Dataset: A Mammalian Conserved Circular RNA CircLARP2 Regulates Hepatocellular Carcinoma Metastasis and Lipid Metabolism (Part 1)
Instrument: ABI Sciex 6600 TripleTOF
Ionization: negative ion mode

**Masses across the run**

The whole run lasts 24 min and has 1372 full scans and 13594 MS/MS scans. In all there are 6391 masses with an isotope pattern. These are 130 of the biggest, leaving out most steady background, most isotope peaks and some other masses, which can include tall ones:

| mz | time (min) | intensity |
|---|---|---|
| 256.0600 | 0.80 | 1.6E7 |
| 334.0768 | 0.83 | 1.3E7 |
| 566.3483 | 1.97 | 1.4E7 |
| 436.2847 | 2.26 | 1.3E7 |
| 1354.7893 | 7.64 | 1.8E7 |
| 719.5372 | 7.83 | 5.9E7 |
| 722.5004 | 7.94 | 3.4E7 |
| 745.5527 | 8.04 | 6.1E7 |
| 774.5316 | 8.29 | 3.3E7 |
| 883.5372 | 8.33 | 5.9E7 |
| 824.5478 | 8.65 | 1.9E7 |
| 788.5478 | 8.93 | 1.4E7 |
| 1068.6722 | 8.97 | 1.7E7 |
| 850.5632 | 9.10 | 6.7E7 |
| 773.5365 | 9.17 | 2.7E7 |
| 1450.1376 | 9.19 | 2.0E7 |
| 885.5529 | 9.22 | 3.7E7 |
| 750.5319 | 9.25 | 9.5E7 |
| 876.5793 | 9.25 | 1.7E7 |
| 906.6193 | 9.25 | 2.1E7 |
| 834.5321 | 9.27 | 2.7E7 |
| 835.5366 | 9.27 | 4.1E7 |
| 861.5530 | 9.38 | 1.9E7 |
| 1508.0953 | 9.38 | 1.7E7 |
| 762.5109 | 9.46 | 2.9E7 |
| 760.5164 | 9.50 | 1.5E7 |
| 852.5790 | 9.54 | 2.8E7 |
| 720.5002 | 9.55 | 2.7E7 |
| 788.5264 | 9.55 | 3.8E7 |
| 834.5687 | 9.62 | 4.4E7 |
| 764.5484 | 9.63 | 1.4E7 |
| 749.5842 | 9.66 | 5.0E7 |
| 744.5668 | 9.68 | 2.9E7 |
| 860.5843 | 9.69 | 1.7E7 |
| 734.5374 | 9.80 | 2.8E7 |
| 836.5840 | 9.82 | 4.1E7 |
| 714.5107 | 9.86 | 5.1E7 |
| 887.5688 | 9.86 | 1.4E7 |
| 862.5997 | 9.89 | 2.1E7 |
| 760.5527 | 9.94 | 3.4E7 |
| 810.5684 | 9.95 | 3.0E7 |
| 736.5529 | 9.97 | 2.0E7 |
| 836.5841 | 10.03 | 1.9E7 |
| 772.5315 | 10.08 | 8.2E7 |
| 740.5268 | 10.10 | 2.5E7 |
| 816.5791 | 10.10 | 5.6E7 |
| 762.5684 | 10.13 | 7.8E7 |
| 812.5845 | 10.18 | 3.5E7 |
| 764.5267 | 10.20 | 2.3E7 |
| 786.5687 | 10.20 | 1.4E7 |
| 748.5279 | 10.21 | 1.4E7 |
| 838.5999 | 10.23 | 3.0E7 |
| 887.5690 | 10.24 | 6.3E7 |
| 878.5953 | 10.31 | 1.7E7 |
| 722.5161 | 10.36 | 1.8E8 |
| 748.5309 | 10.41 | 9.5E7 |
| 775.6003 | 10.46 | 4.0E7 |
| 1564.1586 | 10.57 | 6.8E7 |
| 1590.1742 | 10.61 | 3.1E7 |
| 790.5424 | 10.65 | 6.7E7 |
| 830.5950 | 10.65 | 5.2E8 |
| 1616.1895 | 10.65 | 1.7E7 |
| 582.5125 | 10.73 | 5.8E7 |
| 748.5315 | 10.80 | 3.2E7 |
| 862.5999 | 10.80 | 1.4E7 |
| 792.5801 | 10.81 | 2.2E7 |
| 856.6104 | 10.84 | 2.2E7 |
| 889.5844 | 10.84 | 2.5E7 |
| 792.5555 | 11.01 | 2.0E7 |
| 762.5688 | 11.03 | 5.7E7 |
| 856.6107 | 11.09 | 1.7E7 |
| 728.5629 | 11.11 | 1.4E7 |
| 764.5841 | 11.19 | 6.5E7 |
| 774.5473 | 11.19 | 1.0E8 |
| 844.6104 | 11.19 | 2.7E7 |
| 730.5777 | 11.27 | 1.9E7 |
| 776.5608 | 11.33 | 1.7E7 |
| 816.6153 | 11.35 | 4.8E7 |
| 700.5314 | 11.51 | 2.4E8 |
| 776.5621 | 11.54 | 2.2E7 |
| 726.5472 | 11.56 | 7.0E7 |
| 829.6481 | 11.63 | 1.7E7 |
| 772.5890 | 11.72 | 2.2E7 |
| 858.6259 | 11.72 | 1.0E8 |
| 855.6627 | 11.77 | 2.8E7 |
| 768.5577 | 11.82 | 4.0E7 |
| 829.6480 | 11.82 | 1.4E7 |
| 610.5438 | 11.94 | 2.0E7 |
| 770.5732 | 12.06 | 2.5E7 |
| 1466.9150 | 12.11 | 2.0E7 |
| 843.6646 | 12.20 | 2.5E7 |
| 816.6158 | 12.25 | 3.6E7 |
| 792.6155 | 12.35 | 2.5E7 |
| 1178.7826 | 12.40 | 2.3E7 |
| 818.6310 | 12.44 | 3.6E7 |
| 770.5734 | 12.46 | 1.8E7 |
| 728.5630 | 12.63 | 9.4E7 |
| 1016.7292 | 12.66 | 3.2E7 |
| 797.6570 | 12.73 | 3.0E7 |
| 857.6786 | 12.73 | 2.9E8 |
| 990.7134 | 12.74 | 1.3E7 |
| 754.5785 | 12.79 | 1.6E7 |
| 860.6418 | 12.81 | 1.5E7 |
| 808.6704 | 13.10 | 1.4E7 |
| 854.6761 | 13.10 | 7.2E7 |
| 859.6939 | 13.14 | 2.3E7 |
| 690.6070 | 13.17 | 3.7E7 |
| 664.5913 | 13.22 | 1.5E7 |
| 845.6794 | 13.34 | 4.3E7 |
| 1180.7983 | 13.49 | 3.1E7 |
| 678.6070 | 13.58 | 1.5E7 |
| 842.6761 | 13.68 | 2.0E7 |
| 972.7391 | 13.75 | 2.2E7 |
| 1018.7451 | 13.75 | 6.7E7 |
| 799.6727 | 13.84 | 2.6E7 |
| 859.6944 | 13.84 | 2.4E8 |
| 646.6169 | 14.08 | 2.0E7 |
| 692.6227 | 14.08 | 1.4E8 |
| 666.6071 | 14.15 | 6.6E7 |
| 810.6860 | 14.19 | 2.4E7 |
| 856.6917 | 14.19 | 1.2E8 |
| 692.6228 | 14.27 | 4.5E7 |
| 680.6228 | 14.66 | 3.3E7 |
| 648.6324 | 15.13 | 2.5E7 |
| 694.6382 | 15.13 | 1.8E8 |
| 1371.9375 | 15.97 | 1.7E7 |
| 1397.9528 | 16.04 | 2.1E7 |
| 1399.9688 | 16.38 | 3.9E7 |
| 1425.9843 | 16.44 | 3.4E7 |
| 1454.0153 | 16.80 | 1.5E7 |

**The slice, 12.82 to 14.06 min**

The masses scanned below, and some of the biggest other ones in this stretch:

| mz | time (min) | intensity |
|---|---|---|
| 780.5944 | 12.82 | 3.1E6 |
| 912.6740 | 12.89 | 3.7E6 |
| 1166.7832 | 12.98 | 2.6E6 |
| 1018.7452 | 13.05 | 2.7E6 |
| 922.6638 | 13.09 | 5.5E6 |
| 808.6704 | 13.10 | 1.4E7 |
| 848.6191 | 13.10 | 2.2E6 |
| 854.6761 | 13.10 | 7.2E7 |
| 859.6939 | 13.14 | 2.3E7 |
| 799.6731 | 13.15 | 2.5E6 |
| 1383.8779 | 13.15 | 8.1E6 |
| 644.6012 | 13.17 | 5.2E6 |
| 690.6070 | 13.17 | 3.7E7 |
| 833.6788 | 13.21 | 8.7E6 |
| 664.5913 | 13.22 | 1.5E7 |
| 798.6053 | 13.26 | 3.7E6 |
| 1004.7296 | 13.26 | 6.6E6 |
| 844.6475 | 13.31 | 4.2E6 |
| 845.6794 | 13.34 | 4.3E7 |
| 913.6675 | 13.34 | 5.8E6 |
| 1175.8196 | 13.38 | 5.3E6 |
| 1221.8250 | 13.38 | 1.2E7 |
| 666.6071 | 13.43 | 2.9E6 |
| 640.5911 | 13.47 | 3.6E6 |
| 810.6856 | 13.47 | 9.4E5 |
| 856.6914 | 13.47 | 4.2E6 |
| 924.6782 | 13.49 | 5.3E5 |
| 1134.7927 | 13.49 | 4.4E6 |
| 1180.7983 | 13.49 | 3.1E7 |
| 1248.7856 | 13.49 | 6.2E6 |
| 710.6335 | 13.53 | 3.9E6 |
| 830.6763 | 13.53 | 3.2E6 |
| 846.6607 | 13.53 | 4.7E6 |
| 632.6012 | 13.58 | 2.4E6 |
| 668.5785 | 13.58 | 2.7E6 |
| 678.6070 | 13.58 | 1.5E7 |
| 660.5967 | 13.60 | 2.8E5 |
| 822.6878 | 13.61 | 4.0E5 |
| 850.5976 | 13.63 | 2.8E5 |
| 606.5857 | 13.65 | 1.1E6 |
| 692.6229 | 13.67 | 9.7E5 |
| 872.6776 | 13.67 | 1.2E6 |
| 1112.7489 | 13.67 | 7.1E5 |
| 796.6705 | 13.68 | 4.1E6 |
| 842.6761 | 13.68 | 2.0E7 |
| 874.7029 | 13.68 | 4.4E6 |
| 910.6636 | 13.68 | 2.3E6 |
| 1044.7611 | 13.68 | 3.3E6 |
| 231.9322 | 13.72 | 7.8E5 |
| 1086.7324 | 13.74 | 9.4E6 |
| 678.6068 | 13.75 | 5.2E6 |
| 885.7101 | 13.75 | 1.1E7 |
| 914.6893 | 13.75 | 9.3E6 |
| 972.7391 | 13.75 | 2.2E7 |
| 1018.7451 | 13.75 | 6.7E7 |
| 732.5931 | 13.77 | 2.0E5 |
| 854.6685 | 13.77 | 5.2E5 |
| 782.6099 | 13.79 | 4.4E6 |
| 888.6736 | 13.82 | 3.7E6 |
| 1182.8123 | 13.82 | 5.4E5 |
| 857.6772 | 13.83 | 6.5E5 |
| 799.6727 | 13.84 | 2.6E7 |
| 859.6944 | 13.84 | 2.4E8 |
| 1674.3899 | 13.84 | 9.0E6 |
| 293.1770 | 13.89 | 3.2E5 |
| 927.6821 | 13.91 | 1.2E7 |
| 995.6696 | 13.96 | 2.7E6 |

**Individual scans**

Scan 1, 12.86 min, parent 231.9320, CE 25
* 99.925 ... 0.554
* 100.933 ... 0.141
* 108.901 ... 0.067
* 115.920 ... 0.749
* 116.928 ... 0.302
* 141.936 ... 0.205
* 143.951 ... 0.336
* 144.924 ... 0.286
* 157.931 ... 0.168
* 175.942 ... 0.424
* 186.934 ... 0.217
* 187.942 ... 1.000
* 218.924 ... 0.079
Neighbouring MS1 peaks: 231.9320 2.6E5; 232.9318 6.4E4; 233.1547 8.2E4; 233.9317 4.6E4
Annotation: Likely inorganic or metal-containing ion.

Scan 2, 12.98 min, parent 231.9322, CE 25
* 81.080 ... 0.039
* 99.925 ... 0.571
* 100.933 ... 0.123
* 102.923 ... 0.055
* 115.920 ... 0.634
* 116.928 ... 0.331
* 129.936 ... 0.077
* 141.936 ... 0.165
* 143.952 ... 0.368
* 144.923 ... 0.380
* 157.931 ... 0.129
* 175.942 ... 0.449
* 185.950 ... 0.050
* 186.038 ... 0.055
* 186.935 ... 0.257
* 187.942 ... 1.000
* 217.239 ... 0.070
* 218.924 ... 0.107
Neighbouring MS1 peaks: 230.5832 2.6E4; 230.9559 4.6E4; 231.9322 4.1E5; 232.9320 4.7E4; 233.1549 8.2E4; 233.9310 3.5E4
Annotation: Likely inorganic or metal-containing ion.

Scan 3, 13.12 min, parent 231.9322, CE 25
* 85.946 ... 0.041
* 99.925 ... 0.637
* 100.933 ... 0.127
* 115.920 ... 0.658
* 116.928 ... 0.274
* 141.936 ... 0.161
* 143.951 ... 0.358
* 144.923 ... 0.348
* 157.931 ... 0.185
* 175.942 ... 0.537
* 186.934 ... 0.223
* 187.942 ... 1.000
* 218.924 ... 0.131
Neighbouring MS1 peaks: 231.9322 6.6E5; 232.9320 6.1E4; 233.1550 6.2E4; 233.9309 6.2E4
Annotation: Likely inorganic or metal-containing ion.

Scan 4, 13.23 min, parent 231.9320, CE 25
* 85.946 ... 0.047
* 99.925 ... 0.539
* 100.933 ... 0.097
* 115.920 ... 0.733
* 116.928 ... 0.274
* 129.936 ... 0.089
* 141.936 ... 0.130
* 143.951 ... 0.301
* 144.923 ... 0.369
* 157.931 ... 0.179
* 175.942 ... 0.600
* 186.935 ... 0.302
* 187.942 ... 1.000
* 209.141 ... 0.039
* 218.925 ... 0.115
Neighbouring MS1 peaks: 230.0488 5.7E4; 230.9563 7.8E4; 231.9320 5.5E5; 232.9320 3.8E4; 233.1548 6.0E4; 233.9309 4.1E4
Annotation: Likely inorganic or metal-containing ion.

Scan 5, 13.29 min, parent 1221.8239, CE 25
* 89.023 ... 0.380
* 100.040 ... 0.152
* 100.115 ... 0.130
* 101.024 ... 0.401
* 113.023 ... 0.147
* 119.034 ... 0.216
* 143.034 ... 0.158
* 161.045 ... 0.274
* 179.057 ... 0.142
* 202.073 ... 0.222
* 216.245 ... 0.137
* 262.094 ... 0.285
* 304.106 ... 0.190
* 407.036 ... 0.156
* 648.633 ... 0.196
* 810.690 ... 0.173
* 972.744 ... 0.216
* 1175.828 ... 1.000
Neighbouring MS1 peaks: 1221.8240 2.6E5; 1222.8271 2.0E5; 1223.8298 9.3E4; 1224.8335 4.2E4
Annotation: The ion is C63H117N2O20-.

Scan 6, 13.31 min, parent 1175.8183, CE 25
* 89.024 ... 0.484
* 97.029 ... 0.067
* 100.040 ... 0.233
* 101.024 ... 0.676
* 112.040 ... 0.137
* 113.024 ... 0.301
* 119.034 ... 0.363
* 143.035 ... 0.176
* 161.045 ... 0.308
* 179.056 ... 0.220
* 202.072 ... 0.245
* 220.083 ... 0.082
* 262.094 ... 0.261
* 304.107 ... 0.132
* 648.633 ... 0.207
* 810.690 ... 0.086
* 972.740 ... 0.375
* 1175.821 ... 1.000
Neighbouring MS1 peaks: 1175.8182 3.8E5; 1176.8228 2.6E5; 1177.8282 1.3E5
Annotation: The ion is C62H115N2O18-.

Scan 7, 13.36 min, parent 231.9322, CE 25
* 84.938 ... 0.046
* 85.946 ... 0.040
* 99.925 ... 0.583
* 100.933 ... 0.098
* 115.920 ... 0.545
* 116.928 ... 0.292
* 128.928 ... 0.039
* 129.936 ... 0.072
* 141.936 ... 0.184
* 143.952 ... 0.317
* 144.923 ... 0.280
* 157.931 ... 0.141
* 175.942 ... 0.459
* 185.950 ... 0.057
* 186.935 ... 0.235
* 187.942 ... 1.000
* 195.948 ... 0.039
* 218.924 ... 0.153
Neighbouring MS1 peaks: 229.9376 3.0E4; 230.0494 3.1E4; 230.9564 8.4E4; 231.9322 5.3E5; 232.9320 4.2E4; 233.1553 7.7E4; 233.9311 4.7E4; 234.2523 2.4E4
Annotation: Likely inorganic or metal-containing ion.

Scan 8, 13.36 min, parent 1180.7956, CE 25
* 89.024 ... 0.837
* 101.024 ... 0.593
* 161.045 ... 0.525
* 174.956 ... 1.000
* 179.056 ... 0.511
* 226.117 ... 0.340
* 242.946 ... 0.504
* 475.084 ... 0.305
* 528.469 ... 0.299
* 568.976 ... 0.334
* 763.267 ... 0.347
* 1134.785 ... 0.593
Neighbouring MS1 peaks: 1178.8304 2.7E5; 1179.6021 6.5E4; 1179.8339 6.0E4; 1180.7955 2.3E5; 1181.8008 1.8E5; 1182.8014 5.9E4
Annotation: The ion is C61H114NO20-. This scan alone may not settle the call.

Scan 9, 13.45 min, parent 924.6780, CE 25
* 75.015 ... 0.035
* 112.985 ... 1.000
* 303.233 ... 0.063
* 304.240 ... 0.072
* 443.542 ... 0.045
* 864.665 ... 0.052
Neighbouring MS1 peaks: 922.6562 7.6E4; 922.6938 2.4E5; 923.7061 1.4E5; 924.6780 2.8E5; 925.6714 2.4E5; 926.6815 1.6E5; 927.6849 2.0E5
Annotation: Ion formula probably C50H95NNaO12-. Another ion of the same compound would help confirm this.

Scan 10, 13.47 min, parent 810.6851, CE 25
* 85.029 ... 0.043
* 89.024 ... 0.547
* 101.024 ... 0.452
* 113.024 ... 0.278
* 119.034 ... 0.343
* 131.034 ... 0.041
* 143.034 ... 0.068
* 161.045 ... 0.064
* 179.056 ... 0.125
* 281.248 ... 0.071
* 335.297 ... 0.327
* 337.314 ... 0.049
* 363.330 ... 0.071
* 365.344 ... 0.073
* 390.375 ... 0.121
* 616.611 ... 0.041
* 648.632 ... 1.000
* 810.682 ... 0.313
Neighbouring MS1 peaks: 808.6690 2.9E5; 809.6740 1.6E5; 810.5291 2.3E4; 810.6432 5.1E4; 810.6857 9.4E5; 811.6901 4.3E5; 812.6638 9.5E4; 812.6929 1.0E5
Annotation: [M-H]- of HexCer 42:1;O2, C48H93NO8.

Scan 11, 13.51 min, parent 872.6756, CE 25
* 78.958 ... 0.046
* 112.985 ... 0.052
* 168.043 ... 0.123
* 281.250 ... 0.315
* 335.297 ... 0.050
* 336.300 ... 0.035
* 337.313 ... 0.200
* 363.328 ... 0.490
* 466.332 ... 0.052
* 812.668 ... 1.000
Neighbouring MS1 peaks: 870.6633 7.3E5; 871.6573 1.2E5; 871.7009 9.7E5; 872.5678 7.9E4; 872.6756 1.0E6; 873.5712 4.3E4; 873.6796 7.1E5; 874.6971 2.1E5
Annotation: Tentatively the lipid PC O-40:2 (C48H94NO7P, [M+HCOO]-).
Peak assignments:
- m/z 78.958 O3P-
- m/z 168.043 C4H11NO4P-
- m/z 281.250 C18H33O2-
- m/z 335.297 C22H39O2-
- m/z 337.313 C22H41O2-
- m/z 363.328 C24H43O2-
- m/z 466.332 C23H49NO6P-

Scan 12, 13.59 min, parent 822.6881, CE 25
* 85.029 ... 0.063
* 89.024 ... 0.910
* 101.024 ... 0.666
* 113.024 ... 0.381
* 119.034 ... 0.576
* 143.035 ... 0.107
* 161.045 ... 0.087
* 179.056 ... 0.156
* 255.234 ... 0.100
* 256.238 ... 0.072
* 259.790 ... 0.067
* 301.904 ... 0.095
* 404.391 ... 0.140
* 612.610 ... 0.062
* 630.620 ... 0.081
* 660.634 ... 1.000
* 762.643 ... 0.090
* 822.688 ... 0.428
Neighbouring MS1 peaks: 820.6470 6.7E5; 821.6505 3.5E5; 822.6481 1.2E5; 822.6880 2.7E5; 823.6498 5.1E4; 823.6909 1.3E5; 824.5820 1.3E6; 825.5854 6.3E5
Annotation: [M-H]- of HexCer 43:2;O2, C49H93NO8.
Peak assignments:
- m/z 85.029 C4H5O2-
- m/z 119.034 C4H7O4-
- m/z 143.035 C6H7O4-
- m/z 161.045 C6H9O5-
- m/z 179.056 C6H11O6-
- m/z 255.234 C16H31O2-
- m/z 404.391 C27H50NO-
- m/z 612.610 C42H78NO-
- m/z 630.620 C42H80NO2-
- m/z 660.634 C43H82NO3-
- m/z 822.688 precursor

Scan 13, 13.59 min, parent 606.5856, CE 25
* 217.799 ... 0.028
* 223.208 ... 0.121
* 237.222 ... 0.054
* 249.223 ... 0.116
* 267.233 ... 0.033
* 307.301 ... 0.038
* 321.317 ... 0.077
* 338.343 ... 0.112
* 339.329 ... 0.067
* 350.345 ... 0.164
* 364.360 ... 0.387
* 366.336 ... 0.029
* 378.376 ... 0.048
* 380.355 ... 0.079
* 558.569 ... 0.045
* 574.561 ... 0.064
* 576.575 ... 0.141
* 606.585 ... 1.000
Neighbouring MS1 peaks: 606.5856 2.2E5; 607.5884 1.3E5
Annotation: The ion is C39H76NO3-.
Peak assignments:
- m/z 223.208 C15H27O-
- m/z 249.223 C17H29O-
- m/z 267.233 C17H31O2-
- m/z 307.301 C21H39O-
- m/z 321.317 C22H41O-
- m/z 338.343 C22H44NO-
- m/z 339.329 C22H43O2-
- m/z 350.345 C23H44NO-
- m/z 364.360 C24H46NO-
- m/z 378.376 C25H48NO-
- m/z 380.355 C24H46NO2-
- m/z 576.575 C38H74NO2- (loss of CH2O)
- m/z 606.585 precursor

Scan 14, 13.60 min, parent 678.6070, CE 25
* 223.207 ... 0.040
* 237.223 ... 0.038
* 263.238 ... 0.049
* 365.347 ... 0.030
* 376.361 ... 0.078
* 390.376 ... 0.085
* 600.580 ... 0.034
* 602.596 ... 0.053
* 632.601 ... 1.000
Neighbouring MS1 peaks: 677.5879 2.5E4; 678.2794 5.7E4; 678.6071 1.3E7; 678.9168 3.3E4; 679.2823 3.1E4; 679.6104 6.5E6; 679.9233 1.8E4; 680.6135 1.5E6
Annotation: The ion is C42H80NO5-. Likely class: Sphingolipids.
Peak assignments:
- m/z 223.207 C15H27O-
- m/z 263.238 C18H31O-
- m/z 390.376 C26H48NO-
- m/z 632.601 C41H78NO3- (loss of CH2O2)

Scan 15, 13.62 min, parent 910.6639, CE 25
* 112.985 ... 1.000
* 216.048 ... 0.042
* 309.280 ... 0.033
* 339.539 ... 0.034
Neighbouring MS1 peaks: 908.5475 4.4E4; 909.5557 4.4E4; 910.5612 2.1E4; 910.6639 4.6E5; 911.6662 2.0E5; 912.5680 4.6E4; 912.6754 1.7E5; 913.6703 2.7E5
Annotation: The ion is C49H93NNaO12-. Another ion of the same compound would help confirm this.

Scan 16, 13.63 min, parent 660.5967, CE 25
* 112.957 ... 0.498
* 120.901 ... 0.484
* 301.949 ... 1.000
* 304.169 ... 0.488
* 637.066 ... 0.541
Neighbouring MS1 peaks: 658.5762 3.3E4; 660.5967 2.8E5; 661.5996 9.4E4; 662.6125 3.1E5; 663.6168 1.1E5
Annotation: Likely inorganic or metal-containing ion.

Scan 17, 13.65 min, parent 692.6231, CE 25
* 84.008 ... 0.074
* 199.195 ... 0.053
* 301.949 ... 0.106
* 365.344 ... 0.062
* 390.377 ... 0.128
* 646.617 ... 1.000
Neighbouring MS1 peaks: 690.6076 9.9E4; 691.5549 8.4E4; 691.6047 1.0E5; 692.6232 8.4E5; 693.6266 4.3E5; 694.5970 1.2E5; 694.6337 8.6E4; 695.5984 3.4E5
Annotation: The ion is C43H82NO5-. Likely class: Sphingolipids.
Peak assignments:
- m/z 365.344 C24H45O2-
- m/z 646.617 C42H80NO3- (loss of CH2O2)

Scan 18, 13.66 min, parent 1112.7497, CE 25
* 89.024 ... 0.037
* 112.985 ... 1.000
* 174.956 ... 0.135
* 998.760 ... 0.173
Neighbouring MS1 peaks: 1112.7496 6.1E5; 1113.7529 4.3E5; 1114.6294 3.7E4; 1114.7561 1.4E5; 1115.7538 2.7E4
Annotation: The ion is C58H105F3NO15-. Likely class: Sphingolipids. Another ion of the same compound would help confirm this.
Peak assignments:
- m/z 112.985 C2F3O2-

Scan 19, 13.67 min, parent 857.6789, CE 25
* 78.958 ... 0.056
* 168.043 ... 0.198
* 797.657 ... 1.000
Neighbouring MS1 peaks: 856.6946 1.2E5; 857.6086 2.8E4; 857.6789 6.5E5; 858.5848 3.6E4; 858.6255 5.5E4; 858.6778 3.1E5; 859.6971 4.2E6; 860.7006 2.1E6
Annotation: Fragments are those of a sphingomyelin. Mass fits SM 42:2;O2, C47H93N2O6P, as [M+HCOO]-.
Peak assignments:
- m/z 168.043 C4H11NO4P-
- m/z 797.657 C46H90N2O6P- (loss of C2H4O2)

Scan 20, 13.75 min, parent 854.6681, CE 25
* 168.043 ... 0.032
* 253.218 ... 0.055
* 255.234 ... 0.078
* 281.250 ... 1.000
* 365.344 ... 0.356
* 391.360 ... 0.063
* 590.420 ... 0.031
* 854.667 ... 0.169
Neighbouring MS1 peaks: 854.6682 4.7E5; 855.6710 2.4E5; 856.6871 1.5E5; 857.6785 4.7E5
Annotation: Ion C49H93NO8P-, likely [M-H]- of C49H94NO8P; structure open. Likely class: Glycerophospholipids.
Peak assignments:
- m/z 253.218 C16H29O2-
- m/z 255.234 C16H31O2-
- m/z 281.250 C18H33O2-
- m/z 365.344 C24H45O2-
- m/z 391.360 C26H47O2-
- m/z 854.667 precursor
Chance of each structure for C49H94NO8P [M-H]-:
- CCCCCCCCC=CCCCCCCCCCCCCCC(=O)OCC(COP(=O)(O)OCCN(C)C)OC(=O)CCCCCCCC=CCCCCCCCC 8%
- CCCCCCC=CCCCCCCCCCC(=O)OCC(COP(=O)(O)OCCN(C)C)OC(=O)CCCCCCCCCCCCCC=CCCCCCCCC 7%
- other 85%

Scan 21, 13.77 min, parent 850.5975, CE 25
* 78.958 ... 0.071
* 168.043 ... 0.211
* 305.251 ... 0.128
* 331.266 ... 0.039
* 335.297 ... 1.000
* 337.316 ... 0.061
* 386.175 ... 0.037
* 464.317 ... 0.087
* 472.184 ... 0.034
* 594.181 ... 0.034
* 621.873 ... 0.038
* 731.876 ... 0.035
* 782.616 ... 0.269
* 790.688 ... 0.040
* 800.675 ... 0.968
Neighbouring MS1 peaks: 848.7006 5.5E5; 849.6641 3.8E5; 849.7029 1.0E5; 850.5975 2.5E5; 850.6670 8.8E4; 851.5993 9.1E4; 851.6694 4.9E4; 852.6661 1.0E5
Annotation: Likely the lipid PE O-40:3 (C45H86NO7P, [M-H+HCOONa]-). Another ion of the same compound would help confirm this.
Peak assignments:
- m/z 335.297 C22H39O2-

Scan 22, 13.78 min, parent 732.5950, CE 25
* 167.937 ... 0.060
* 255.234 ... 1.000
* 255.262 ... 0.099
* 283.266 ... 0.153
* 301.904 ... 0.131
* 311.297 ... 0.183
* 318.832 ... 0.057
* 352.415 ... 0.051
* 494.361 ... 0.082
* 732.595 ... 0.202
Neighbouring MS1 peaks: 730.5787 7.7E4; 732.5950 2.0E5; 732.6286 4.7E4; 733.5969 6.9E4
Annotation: Likely the lipid PE O-36:0 (C41H84NO7P, [M-H]-).
Peak assignments:
- m/z 255.234 C16H31O2-
- m/z 283.266 C18H35O2-
- m/z 311.297 C20H39O2-
- m/z 732.595 precursor

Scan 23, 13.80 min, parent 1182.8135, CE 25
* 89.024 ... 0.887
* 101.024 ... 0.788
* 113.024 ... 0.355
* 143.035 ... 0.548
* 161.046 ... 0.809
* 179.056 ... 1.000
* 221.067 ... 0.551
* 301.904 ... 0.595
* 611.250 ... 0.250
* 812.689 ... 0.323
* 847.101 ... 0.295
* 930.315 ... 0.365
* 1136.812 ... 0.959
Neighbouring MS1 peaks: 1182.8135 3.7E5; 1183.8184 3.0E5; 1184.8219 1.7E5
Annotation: Ion C61H116NO20-, likely [M+HCOO]- of C60H115NO18; structure open. Likely class: Sphingolipids.
Peak assignments:
- m/z 101.024 C4H5O3-
- m/z 113.024 C5H5O3-
- m/z 143.035 C6H7O4-
- m/z 161.046 C6H9O5-
- m/z 179.056 C6H11O6-
- m/z 221.067 C8H13O7-
Chance of each structure for C60H115NO18 [M+HCOO]-:
- Gb3Cer d18:0/24:0, CCCCCCCCCCCCCCCCCCCCCCCC(=O)NC(COC1OC(CO)C(OC2OC(CO)C(OC3OC(CO)C(O)C(O)C3O)C(O)C2O)C(O)C1O)C(O)CCCCCCCCCCCCCCC 15%
- iGb3Cer d18:0/24:0, CCCCCCCCCCCCCCCCCCCCCCCC(=O)NC(COC1OC(CO)C(OC2OC(CO)C(O)C(OC3OC(CO)C(O)C(O)C3O)C2O)C(O)C1O)C(O)CCCCCCCCCCCCCCC 7%
- CCCCCCCCCCCCCCCCCCCCCCCCC(=O)NC(COC1OC(CO)C(OC2OC(CO)C(OC3OC(CO)C(O)C(O)C3O)C(O)C2O)C(O)C1O)C(O)CCCCCCCCCCCCCC 3%
- CCCCCCCCCCCCCCCCCCCCCC(=O)NC(COC1OC(CO)C(OC2OC(CO)C(OC3OC(CO)C(O)C(O)C3O)C(O)C2O)C(O)C1O)C(O)CCCCCCCCCCCCCCCCC 3%
- CCCCCCCCCCCCCCCCCCCCCCCC(=O)NC(COC1OC(COC2OC(COC3OC(CO)C(O)C(O)C3O)C(O)C(O)C2O)C(O)C(O)C1O)C(O)CCCCCCCCCCCCCCC (in silico) 3%
- other 69%

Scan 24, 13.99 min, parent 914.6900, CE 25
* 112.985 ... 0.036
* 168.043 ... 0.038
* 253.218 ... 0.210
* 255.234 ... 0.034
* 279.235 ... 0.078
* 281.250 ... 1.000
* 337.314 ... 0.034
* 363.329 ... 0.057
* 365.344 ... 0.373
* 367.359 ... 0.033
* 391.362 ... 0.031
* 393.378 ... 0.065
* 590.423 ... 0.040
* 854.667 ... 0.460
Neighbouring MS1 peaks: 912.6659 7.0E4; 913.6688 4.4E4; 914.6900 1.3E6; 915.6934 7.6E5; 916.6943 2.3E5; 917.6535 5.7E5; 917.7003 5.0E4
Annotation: Level 3: PC 18:1_24:1 | C50H96NO8P | [M+HCOO]-.
Peak assignments:
- m/z 253.218 C16H29O2-
- m/z 279.235 C18H31O2-
- m/z 281.250 C18H33O2-
- m/z 363.329 C24H43O2-
- m/z 365.344 C24H45O2-
- m/z 854.667 C49H93NO8P- (loss of C2H4O2)

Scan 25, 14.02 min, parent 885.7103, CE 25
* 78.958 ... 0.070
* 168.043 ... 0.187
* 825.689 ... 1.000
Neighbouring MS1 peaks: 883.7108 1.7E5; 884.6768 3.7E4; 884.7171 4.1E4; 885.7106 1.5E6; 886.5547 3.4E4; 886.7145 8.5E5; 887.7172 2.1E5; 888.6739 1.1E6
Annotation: [M+HCOO]- of SM 44:2;O2, C49H97N2O6P.
Peak assignments:
- m/z 168.043 C4H11NO4P-
- m/z 825.689 C48H94N2O6P- (loss of C2H4O2)

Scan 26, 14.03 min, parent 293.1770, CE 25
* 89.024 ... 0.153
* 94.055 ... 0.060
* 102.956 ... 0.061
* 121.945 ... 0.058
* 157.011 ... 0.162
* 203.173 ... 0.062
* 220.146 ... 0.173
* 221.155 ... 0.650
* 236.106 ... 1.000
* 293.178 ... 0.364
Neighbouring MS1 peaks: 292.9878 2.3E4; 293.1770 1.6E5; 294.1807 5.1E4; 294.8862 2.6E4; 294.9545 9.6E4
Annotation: Ion C17H25O4-, likely [M-H]- of C17H26O4; structure open.
Peak assignments:
- m/z 89.024 C3H5O3-
- m/z 221.155 C14H21O2- (loss of C3H4O2)
- m/z 236.106 C13H16O4-•
- m/z 293.178 precursor

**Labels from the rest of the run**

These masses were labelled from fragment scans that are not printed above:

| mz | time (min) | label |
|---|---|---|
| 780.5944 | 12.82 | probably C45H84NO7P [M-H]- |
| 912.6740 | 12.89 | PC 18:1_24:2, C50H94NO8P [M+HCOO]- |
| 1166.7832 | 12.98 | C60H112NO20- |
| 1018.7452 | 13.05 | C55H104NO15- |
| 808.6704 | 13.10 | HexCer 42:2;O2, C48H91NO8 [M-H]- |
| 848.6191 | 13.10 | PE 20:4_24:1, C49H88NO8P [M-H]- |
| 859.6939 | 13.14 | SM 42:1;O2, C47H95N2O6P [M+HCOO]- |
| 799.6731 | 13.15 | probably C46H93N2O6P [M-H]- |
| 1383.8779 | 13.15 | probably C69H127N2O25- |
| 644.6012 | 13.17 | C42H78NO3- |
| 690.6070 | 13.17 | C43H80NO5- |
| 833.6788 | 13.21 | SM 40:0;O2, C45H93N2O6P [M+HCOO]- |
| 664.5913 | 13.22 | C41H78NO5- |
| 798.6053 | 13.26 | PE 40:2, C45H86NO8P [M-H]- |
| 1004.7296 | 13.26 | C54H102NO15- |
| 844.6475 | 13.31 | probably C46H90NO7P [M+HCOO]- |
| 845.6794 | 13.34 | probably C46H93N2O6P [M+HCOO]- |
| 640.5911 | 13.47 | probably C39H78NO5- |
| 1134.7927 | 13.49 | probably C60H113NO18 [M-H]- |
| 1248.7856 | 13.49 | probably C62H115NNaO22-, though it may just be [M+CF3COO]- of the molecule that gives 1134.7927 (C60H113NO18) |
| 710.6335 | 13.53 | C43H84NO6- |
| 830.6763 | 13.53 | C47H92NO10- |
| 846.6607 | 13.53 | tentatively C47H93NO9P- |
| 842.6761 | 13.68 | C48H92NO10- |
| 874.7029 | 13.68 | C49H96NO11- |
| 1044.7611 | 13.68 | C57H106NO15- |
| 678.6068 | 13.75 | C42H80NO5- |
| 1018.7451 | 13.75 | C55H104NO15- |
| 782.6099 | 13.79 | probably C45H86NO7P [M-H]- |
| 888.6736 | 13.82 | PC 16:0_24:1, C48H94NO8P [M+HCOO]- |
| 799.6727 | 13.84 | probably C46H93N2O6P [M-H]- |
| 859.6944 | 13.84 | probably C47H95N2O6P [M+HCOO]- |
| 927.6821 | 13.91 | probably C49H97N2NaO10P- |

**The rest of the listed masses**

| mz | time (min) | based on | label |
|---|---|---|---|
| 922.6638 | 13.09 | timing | probably [M+CF3COO]- of the molecule that gives 808.6704 (HexCer 42:2;O2) |
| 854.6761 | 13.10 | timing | probably [M+HCOO]- of the molecule that gives 808.6704 (HexCer 42:2;O2) |
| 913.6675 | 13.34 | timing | probably [M+HCOO+HCOONa]- of the molecule that gives 845.6794 (C46H93N2O6P) |
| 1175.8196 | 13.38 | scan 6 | probably C62H115N2O18- |
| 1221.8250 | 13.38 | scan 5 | probably C63H117N2O20- |
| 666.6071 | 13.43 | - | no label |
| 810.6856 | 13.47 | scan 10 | likely HexCer 42:1;O2, C48H93NO8 [M-H]- |
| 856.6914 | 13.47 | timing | probably [M+HCOO]- of the molecule that gives 810.6856 (likely HexCer 42:1;O2) |
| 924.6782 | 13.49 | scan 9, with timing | tentatively C50H95NNaO12-, though it may just be [M+CF3COO]- of the molecule that gives 810.6856 (likely HexCer 42:1;O2) |
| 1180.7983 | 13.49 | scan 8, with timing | probably [M+HCOO]- of the molecule that gives 1134.7927 (C60H113NO18) |
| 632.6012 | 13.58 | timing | probably [M-H]- of the molecule that gives 678.6070 (C41H79NO3) |
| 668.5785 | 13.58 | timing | probably [M+Cl]- of the molecule that gives 678.6070 (C41H79NO3) |
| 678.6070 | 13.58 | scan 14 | C42H80NO5-, which with 632.6012 and 668.5785 fits [M+HCOO]- of C41H79NO3 |
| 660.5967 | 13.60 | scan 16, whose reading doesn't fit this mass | no label |
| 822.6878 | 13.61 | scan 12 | HexCer 43:2;O2, C49H93NO8 [M-H]- |
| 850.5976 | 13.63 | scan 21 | likely PE O-40:3, C45H86NO7P [M-H+HCOONa]- |
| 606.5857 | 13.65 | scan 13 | C39H76NO3- |
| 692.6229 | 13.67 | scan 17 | C43H82NO5- |
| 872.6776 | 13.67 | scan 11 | tentatively PC O-40:2, C48H94NO7P [M+HCOO]- |
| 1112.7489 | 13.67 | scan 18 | probably C58H105F3NO15- |
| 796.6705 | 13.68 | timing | probably [M-H]- of the molecule that gives 842.6761 (C47H91NO8) |
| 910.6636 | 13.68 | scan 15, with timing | probably [M+HCOO+HCOONa]- of the molecule that gives 842.6761 (C47H91NO8) |
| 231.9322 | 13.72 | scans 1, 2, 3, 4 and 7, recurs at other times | probably an inorganic or metal-containing ion (perhaps background, or a peak's tail) |
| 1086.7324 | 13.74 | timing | probably [M+HCOO+HCOONa]- of the molecule that gives 1018.7451 (C54H103NO13) |
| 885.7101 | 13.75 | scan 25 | SM 44:2;O2, C49H97N2O6P [M+HCOO]- |
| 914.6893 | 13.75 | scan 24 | PC 18:1_24:1, C50H96NO8P [M+HCOO]- |
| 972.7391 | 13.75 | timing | probably [M-H]- of the molecule that gives 1018.7451 (C54H103NO13) |
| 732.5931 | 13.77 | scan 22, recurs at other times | likely PE O-36:0, C41H84NO7P [M-H]- (perhaps background, or a peak's tail) |
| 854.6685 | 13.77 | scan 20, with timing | C49H93NO8P-, probably an in-source fragment of the molecule that gives 914.6893 (PC 18:1_24:1) |
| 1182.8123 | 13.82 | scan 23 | probably C60H115NO18 [M+HCOO]- |
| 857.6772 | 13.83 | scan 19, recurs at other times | SM 42:2;O2, C47H93N2O6P [M+HCOO]- (perhaps background, or a peak's tail) |
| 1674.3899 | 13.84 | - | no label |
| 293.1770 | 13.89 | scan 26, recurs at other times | probably C17H26O4 [M-H]- (perhaps background, or a peak's tail) |
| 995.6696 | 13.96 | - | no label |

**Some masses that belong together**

- At 13.10 min, 3 masses probably come from one molecule, HexCer 42:2;O2 (C48H91NO8): 808.6704 [M-H]-, 854.6761 [M+HCOO]- and 922.6638 [M+CF3COO]-.
- At 13.34 min, 2 masses probably come from one molecule, C46H93N2O6P: 845.6794 [M+HCOO]- and 913.6675 [M+HCOO+HCOONa]-.
- At 13.47 min, 2 masses probably come from one molecule, likely HexCer 42:1;O2 (C48H93NO8): 810.6856 [M-H]- and 856.6914 [M+HCOO]-.
- At 13.49 min, 2 masses probably come from one molecule, C60H113NO18: 1134.7927 [M-H]- and 1180.7983 [M+HCOO]-.
- At 13.58 min, 3 masses probably come from one molecule, C41H79NO3: 678.6070 [M+HCOO]-, 632.6012 [M-H]- and 668.5785 [M+Cl]-.
- At 13.68 min, 3 masses probably come from one molecule, C47H91NO8: 842.6761 [M+HCOO]-, 796.6705 [M-H]- and 910.6636 [M+HCOO+HCOONa]-.
- At 13.75 min, 2 masses probably come from one molecule, PC 18:1_24:1 (C50H96NO8P): 914.6893 [M+HCOO]- and 854.6685 fragment.
- At 13.75 min, 3 masses probably come from one molecule, C54H103NO13: 1018.7451 [M+HCOO]-, 972.7391 [M-H]- and 1086.7324 [M+HCOO+HCOONa]-.